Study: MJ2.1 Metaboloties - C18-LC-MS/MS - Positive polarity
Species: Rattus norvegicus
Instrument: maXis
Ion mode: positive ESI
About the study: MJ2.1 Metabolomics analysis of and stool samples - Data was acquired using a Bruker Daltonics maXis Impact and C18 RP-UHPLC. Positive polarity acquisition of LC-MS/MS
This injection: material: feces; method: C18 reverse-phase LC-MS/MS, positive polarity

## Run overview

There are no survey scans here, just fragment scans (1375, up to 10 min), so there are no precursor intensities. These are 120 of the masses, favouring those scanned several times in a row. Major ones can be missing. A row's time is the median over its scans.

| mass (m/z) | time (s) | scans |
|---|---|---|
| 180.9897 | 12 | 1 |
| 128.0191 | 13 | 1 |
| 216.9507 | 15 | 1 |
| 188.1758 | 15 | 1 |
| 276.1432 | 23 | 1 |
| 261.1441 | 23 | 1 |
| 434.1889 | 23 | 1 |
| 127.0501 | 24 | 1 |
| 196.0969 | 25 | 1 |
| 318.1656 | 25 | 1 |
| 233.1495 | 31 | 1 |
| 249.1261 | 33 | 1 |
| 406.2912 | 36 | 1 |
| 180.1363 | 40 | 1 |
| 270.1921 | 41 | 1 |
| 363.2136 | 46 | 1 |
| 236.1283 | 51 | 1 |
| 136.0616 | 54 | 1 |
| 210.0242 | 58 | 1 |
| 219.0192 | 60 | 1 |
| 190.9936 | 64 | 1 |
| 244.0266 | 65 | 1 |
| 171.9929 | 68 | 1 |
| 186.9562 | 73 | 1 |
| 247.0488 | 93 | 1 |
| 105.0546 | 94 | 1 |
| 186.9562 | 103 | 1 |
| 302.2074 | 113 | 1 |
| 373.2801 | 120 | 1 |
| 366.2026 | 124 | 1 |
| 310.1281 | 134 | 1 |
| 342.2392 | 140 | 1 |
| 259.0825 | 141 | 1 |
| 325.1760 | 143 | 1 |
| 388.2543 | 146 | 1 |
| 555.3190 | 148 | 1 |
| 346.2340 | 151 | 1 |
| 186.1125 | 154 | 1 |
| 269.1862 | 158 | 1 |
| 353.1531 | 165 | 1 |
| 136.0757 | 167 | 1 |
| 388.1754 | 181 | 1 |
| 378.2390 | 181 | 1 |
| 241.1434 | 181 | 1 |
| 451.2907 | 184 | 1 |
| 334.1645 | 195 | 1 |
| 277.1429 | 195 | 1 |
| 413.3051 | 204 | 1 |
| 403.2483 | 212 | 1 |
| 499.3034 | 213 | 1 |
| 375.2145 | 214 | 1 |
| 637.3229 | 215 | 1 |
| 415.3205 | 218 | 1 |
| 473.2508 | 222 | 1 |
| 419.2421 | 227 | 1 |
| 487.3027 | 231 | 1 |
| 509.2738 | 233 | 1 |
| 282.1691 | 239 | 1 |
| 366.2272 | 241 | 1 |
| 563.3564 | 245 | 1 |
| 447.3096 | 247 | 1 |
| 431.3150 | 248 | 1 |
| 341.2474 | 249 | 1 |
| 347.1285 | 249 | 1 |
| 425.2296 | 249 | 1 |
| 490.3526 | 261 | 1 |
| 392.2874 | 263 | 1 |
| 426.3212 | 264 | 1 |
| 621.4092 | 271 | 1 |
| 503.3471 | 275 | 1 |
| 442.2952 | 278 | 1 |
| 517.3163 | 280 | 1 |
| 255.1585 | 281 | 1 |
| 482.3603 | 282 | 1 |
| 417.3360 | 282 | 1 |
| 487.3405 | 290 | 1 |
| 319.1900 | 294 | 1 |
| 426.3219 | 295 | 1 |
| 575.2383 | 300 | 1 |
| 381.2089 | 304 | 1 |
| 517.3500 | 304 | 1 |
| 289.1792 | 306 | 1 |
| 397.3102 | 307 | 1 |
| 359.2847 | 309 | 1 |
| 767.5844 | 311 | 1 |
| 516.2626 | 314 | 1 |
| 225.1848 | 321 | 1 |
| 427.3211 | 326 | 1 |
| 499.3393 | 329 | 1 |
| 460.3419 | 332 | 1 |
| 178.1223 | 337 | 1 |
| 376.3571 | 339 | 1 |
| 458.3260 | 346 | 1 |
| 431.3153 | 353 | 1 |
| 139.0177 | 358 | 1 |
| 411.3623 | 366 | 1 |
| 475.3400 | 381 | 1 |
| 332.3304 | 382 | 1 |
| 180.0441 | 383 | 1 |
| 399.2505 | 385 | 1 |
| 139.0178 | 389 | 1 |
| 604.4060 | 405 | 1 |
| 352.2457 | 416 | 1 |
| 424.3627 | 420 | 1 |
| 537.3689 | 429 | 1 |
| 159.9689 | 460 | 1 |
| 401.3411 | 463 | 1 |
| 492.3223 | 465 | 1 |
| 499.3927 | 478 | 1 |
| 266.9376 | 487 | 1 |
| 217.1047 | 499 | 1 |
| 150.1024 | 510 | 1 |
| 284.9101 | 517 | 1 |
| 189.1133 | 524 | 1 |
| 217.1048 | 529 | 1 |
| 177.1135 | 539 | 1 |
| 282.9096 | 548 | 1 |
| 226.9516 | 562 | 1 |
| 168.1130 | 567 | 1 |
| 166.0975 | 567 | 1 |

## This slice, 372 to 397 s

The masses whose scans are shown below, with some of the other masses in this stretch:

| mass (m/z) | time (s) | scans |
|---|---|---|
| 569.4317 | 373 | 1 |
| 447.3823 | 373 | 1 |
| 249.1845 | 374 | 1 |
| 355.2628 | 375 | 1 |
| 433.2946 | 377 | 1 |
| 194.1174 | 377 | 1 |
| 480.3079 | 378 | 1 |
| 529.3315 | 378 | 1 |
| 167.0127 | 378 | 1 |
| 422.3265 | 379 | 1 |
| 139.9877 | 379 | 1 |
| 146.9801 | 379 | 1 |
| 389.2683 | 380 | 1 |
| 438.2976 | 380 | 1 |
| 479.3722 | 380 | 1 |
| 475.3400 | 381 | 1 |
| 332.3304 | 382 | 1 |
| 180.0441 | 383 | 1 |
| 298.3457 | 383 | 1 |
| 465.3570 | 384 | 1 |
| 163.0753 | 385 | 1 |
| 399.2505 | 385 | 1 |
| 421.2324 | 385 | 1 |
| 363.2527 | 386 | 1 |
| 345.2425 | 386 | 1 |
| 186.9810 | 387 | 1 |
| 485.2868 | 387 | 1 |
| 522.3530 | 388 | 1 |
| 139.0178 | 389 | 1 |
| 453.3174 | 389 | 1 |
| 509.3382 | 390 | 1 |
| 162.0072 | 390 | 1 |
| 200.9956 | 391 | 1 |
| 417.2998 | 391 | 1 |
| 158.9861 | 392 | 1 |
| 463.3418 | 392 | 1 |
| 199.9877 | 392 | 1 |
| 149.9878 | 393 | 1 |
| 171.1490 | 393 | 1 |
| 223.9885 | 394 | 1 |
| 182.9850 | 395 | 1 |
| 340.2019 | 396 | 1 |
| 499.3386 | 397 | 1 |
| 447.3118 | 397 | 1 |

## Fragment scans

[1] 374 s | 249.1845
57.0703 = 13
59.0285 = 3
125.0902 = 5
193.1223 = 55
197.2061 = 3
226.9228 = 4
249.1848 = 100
Tentatively 3',5'-Bis(tert-butyl)-4'-hydroxyacetophenone, CC(=O)c1cc(C(C)(C)C)c(O)c(C(C)(C)C)c1 (C16H24O2, [M+H]+). (p = 0.58).
Possible structures for C16H24O2 [M+H]+ (probability): 3',5'-Bis(tert-butyl)-4'-hydroxyacetophenone, CC(=O)c1cc(C(C)(C)C)c(O)c(C(C)(C)C)c1, p=58% | something else, p=42%
Assigned peaks: 57.0703: C4H9+ | 193.1223: C12H17O2+ (loss of C4H8) | 249.1848: precursor

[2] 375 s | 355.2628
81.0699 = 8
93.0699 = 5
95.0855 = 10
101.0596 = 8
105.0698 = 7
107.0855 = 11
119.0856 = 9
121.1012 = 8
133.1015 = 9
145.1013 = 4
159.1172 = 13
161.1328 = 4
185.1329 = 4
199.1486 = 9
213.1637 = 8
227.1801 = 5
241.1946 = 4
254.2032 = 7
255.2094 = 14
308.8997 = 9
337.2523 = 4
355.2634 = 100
C24H35O2+; most likely C24H38O4 as [M+H-2H2O]+. No structure assigned. (p = 0.76). Class: Steroids and steroid derivatives.
Possible structures for C24H38O4 [M+H-2H2O]+ (probability): CC(CCC(=O)O)C1CCC2C3C(O)CC4CCC=CC4(C)C3CC(O)C12C, p=6% | Apocholic acid, CC(CCC(=O)O)C1CCC2=C3CCC4CC(O)CCC4(C)C3CC(O)C21C, p=6% | something else, p=88%
Assigned peaks: 81.0699: C6H9+ | 93.0699: C7H9+ | 95.0855: C7H11+ | 101.0596: C5H9O2+ | 105.0698: C8H9+ | 107.0855: C8H11+ | 119.0856: C9H11+ | 121.1012: C9H13+ | 133.1015: C10H13+ | 145.1013: C11H13+ | 159.1172: C12H15+ | 161.1328: C12H17+ | 185.1329: C14H17+ | 199.1486: C15H19+ | 213.1637: C16H21+ | 227.1801: C17H23+ | 241.1946: C18H25+ | 254.2032: C19H26+• | 337.2523: C24H33O+ (loss of H2O) | 355.2634: precursor

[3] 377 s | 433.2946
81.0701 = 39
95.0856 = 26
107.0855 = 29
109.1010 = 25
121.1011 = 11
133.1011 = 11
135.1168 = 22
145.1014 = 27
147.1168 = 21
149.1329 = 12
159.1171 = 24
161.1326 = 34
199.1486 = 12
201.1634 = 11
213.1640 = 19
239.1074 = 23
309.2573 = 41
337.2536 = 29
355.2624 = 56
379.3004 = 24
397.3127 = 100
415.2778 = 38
Composition C26H41O5+; not identified further. (p = 0.90). Class: Steroids and steroid derivatives.
Possible structures for C26H40O5 [M+H]+ (probability): CC(=O)OC1CCC2(C)C(CCC3C2CC(=O)C2(C)C(C(C)CCC(=O)O)CCC32)C1, p=24% | something else, p=76%
Assigned peaks: 81.0701: C6H9+ | 95.0856: C7H11+ | 107.0855: C8H11+ | 109.1010: C8H13+ | 121.1011: C9H13+ | 133.1011: C10H13+ | 135.1168: C10H15+ | 145.1014: C11H13+ | 147.1168: C11H15+ | 149.1329: C11H17+ | 159.1171: C12H15+ | 161.1326: C12H17+ | 199.1486: C15H19+ | 201.1634: C15H21+ | 213.1640: C16H21+ | 309.2573: C23H33+ | 337.2536: C24H33O+ | 355.2624: C24H35O2+ (loss of C2H6O3)

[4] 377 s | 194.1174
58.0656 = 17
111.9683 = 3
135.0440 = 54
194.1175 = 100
Tentatively (4-carboxyphenyl)methyl-trimethylazanium, C[N+](C)(C)Cc1ccc(C(=O)O)cc1 (C11H16NO2, [M]+). (p = 0.58).
Possible structures for C11H16NO2 [M]+ (probability): (4-carboxyphenyl)methyl-trimethylazanium, C[N+](C)(C)Cc1ccc(C(=O)O)cc1, p=58% | (3-carboxyphenyl)methyl-trimethylazanium, C[N+](C)(C)Cc1cccc(C(=O)O)c1, p=6% | something else, p=36%
Assigned peaks: 58.0656: C3H8N+ | 135.0440: C8H7O2+ (loss of C3H9N) | 194.1175: precursor

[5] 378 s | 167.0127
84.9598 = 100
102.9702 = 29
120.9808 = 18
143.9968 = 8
Likely inorganic or metal-containing ion. (p = 0.80)

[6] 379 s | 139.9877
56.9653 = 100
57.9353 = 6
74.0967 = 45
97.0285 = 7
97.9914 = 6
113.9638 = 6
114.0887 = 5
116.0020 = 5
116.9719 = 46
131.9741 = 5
Likely inorganic or metal-containing ion. (p = 0.80)

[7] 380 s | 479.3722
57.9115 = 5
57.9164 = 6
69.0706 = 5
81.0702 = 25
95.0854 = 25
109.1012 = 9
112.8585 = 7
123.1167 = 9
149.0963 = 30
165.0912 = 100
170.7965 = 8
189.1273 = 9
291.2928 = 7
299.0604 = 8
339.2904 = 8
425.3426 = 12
C29H51O5+; most likely C29H50O5 as [M+H]+. No structure assigned. (p = 0.93). Class: Prenol lipids.
Assigned peaks: 69.0706: C5H9+ | 81.0702: C6H9+ | 95.0854: C7H11+ | 109.1012: C8H13+ | 123.1167: C9H15+ | 149.0963: C10H13O+ | 165.0912: C10H13O2+ | 189.1273: C13H17O+ | 339.2904: C21H39O3+ | 425.3426: C29H45O2+ (loss of 3 H2O)

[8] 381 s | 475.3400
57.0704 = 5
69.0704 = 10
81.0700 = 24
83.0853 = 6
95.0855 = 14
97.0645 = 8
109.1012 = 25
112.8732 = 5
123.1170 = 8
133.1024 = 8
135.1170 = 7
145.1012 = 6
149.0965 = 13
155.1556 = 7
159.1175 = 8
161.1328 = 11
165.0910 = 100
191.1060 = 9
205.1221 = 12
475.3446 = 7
Composition C29H47O5+; not identified further. (p = 0.99).
Assigned peaks: 57.0704: C4H9+ | 69.0704: C5H9+ | 81.0700: C6H9+ | 83.0853: C6H11+ | 95.0855: C7H11+ | 97.0645: C6H9O+ | 109.1012: C8H13+ | 123.1170: C9H15+ | 135.1170: C10H15+ | 145.1012: C11H13+ | 149.0965: C10H13O+ | 159.1175: C12H15+ | 161.1328: C12H17+ | 165.0910: C10H13O2+ | 191.1060: C12H15O2+ | 205.1221: C13H17O2+ | 475.3446: precursor

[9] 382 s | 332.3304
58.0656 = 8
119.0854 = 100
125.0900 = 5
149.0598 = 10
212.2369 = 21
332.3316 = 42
Likely dodecyl-[(4-ethylphenyl)methyl]-dimethylazanium, CCCCCCCCCCCC[N+](C)(C)Cc1ccc(CC)cc1 or a close isomer (C23H42N, [M]+). (p = 0.72).
Assigned peaks: 58.0656: C3H8N+ | 119.0854: C9H11+ | 212.2369: C14H30N+ | 332.3316: precursor

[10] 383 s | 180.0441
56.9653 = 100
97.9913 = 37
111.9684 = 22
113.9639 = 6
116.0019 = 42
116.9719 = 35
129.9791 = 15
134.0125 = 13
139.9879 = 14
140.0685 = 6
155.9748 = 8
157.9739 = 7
Likely calcium adduct ion: CaC6H10N3O+. (p = 0.52)

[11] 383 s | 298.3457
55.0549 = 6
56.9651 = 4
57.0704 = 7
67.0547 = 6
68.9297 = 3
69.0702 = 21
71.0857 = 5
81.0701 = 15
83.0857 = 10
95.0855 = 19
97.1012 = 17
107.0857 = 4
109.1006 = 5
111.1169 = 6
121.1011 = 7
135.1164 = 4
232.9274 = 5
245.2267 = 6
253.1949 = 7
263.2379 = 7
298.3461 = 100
Tentative composition C20H44N+.

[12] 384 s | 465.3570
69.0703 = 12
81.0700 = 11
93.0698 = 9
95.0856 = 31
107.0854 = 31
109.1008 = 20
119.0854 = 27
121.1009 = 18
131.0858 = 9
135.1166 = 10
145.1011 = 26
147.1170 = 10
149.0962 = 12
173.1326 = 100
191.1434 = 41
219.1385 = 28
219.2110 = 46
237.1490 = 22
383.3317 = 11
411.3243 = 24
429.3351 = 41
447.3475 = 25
Composition C28H49O5+; not identified further. (p = 0.99).
Assigned peaks: 69.0703: C5H9+ | 81.0700: C6H9+ | 93.0698: C7H9+ | 95.0856: C7H11+ | 107.0854: C8H11+ | 109.1008: C8H13+ | 119.0854: C9H11+ | 121.1009: C9H13+ | 131.0858: C10H11+ | 135.1166: C10H15+ | 145.1011: C11H13+ | 147.1170: C11H15+ | 149.0962: C10H13O+ | 173.1326: C13H17+ | 191.1434: C13H19O+ | 219.1385: C14H19O2+ | 219.2110: C16H27+ | 237.1490: C14H21O3+ | 383.3317: C27H43O+ | 411.3243: C28H43O2+ (loss of 3 H2O) | 429.3351: C28H45O3+ (loss of 2 H2O) | 447.3475: C28H47O4+ (loss of H2O)

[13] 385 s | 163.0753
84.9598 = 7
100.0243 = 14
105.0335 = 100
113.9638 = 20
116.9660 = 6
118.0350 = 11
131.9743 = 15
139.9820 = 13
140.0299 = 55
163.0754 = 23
Composition C10H11O2+; not identified further.

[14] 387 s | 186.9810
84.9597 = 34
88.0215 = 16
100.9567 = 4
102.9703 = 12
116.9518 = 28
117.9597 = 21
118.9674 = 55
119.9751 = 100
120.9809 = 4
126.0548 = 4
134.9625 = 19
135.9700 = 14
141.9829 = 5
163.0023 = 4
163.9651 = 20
Likely inorganic or metal-containing ion. (p = 0.80)

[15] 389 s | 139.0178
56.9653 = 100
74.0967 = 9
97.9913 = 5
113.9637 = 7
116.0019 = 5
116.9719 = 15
Likely inorganic or metal-containing ion. (p = 0.80)

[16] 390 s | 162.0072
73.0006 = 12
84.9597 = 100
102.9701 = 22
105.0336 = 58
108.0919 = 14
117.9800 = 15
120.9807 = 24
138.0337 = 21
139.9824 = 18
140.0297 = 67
Likely inorganic or metal-containing ion. (p = 0.80)

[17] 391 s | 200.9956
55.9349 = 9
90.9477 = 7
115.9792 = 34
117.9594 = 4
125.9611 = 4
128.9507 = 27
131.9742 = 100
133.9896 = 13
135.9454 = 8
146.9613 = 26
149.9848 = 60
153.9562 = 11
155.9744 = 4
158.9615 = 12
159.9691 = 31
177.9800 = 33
Likely inorganic or metal-containing ion. (p = 0.80)

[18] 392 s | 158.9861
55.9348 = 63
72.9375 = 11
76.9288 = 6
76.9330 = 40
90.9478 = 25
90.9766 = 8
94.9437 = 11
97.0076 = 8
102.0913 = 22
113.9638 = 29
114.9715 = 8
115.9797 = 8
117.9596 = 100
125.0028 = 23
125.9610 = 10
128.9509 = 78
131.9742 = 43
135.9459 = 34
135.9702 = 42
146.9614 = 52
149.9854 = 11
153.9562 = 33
Likely inorganic or metal-containing ion. (p = 0.80)

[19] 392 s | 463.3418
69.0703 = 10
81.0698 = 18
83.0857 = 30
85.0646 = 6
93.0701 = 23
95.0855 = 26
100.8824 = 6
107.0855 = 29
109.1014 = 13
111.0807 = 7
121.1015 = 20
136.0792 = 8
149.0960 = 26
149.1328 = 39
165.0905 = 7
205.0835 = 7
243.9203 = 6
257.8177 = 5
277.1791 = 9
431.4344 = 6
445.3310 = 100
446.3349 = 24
Composition C28H47O5+; not identified further. (p = 1.00).
Assigned peaks: 69.0703: C5H9+ | 81.0698: C6H9+ | 83.0857: C6H11+ | 85.0646: C5H9O+ | 93.0701: C7H9+ | 95.0855: C7H11+ | 107.0855: C8H11+ | 109.1014: C8H13+ | 111.0807: C7H11O+ | 121.1015: C9H13+ | 149.0960: C10H13O+ | 149.1328: C11H17+ | 165.0905: C10H13O2+ | 277.1791: C17H25O3+ | 445.3310: C28H45O4+ (loss of H2O)

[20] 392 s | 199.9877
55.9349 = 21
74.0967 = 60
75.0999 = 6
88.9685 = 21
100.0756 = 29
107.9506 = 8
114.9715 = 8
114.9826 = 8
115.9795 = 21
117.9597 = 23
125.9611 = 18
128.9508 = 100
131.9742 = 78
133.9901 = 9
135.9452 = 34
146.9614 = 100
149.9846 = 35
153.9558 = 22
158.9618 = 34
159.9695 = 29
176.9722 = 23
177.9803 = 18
Likely inorganic or metal-containing ion. (p = 0.80)

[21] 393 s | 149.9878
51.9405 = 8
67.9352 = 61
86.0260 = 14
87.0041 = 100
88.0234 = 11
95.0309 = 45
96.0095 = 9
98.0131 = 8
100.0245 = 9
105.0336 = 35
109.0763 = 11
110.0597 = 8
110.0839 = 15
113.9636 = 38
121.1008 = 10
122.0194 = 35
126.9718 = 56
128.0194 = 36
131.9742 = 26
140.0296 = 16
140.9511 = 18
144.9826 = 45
Likely inorganic or metal-containing ion. A better scan would help confirm this. (p = 0.78)

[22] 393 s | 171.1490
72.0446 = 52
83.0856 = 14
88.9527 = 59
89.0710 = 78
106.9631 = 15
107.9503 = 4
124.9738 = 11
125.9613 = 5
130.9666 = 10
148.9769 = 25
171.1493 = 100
C9H19N2O+; most likely C9H18N2O as [M+H]+. No structure assigned. (p = 0.87).
Possible structures for C9H18N2O [M+H]+ (probability): 3-Cyclohexyl-1,1-dimethylurea, CN(C)C(=O)NC1CCCCC1, p=31% | 1-Cyclohexyl-3-ethylurea, CCNC(=O)NC1CCCCC1, p=4% | something else, p=65%
Assigned peaks: 72.0446: C3H6NO+ (loss of C6H13N) | 83.0856: C6H11+ (loss of C3H8N2O) | 89.0710: C3H9N2O+ (loss of C6H10) | 171.1493: precursor

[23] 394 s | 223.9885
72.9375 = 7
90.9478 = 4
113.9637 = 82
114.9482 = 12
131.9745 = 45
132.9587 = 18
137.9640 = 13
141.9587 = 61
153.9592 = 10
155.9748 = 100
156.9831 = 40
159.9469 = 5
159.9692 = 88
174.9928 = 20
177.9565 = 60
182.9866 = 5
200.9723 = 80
Likely inorganic or metal-containing ion. (p = 0.80)

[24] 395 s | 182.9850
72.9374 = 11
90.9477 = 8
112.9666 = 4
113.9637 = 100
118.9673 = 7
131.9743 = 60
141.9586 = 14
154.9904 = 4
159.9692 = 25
Likely inorganic or metal-containing ion. (p = 0.80)

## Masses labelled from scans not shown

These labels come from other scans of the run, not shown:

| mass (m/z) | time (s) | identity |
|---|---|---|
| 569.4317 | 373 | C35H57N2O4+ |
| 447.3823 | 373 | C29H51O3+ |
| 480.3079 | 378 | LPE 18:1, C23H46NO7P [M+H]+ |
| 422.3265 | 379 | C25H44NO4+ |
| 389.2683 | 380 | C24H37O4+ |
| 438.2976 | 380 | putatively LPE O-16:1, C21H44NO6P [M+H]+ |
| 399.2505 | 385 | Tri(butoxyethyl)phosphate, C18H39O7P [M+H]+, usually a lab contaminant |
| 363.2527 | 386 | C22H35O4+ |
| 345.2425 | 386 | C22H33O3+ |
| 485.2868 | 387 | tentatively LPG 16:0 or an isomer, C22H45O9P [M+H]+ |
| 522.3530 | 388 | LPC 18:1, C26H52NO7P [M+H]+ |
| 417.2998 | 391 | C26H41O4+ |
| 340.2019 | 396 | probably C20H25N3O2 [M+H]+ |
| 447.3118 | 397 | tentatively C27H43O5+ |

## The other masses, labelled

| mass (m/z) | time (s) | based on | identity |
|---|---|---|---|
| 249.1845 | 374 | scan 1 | tentatively 3',5'-Bis(tert-butyl)-4'-hydroxyacetophenone, C16H24O2 [M+H]+, usually a lab contaminant |
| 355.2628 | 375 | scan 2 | probably C24H38O4 [M+H-2H2O]+ |
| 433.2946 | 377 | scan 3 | C26H41O5+ |
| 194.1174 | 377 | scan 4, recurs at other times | tentatively (4-carboxyphenyl)methyl-trimethylazanium, C11H16NO2 [M]+, usually a lab contaminant (perhaps background, or a peak's tail) |
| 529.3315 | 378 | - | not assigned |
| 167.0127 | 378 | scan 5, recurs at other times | probably an inorganic or metal-containing ion (perhaps background, or a peak's tail) |
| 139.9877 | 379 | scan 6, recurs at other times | probably an inorganic or metal-containing ion (perhaps background, or a peak's tail) |
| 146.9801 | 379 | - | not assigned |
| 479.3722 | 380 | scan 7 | probably C29H50O5 [M+H]+ |
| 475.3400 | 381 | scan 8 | C29H47O5+ |
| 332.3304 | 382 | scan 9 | likely dodecyl-[(4-ethylphenyl)methyl]-dimethylazanium or an isomer, C23H42N [M]+, usually a lab contaminant |
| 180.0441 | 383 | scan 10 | probably a calcium adduct ion |
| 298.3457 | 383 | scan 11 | tentatively C20H44N+ |
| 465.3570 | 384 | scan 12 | C28H49O5+ |
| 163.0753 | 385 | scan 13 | probably C10H11O2+ |
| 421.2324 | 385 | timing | probably [M+Na]+ of the molecule that gives 399.2505 (Tri(butoxyethyl)phosphate), usually a lab contaminant |
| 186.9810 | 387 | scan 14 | probably an inorganic or metal-containing ion |
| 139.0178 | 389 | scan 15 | probably an inorganic or metal-containing ion |
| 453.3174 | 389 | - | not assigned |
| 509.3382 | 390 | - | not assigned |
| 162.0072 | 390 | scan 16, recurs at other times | probably an inorganic or metal-containing ion (perhaps background, or a peak's tail) |
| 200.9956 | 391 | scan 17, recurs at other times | probably an inorganic or metal-containing ion (perhaps background, or a peak's tail) |
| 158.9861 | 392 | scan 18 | probably an inorganic or metal-containing ion |
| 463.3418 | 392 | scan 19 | C28H47O5+ |
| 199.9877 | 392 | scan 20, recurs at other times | probably an inorganic or metal-containing ion (perhaps background, or a peak's tail) |
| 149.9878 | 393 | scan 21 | probably an inorganic or metal-containing ion |
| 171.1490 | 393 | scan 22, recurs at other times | probably C9H18N2O [M+H]+ (perhaps background, or a peak's tail) |
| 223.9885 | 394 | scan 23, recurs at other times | probably an inorganic or metal-containing ion (perhaps background, or a peak's tail) |
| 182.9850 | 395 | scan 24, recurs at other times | probably an inorganic or metal-containing ion (perhaps background, or a peak's tail) |
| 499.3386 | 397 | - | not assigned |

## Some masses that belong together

- At 385 s, 2 masses probably come from one molecule, Tri(butoxyethyl)phosphate (C18H39O7P), usually a lab contaminant: 399.2505 [M+H]+ and 421.2324 [M+Na]+.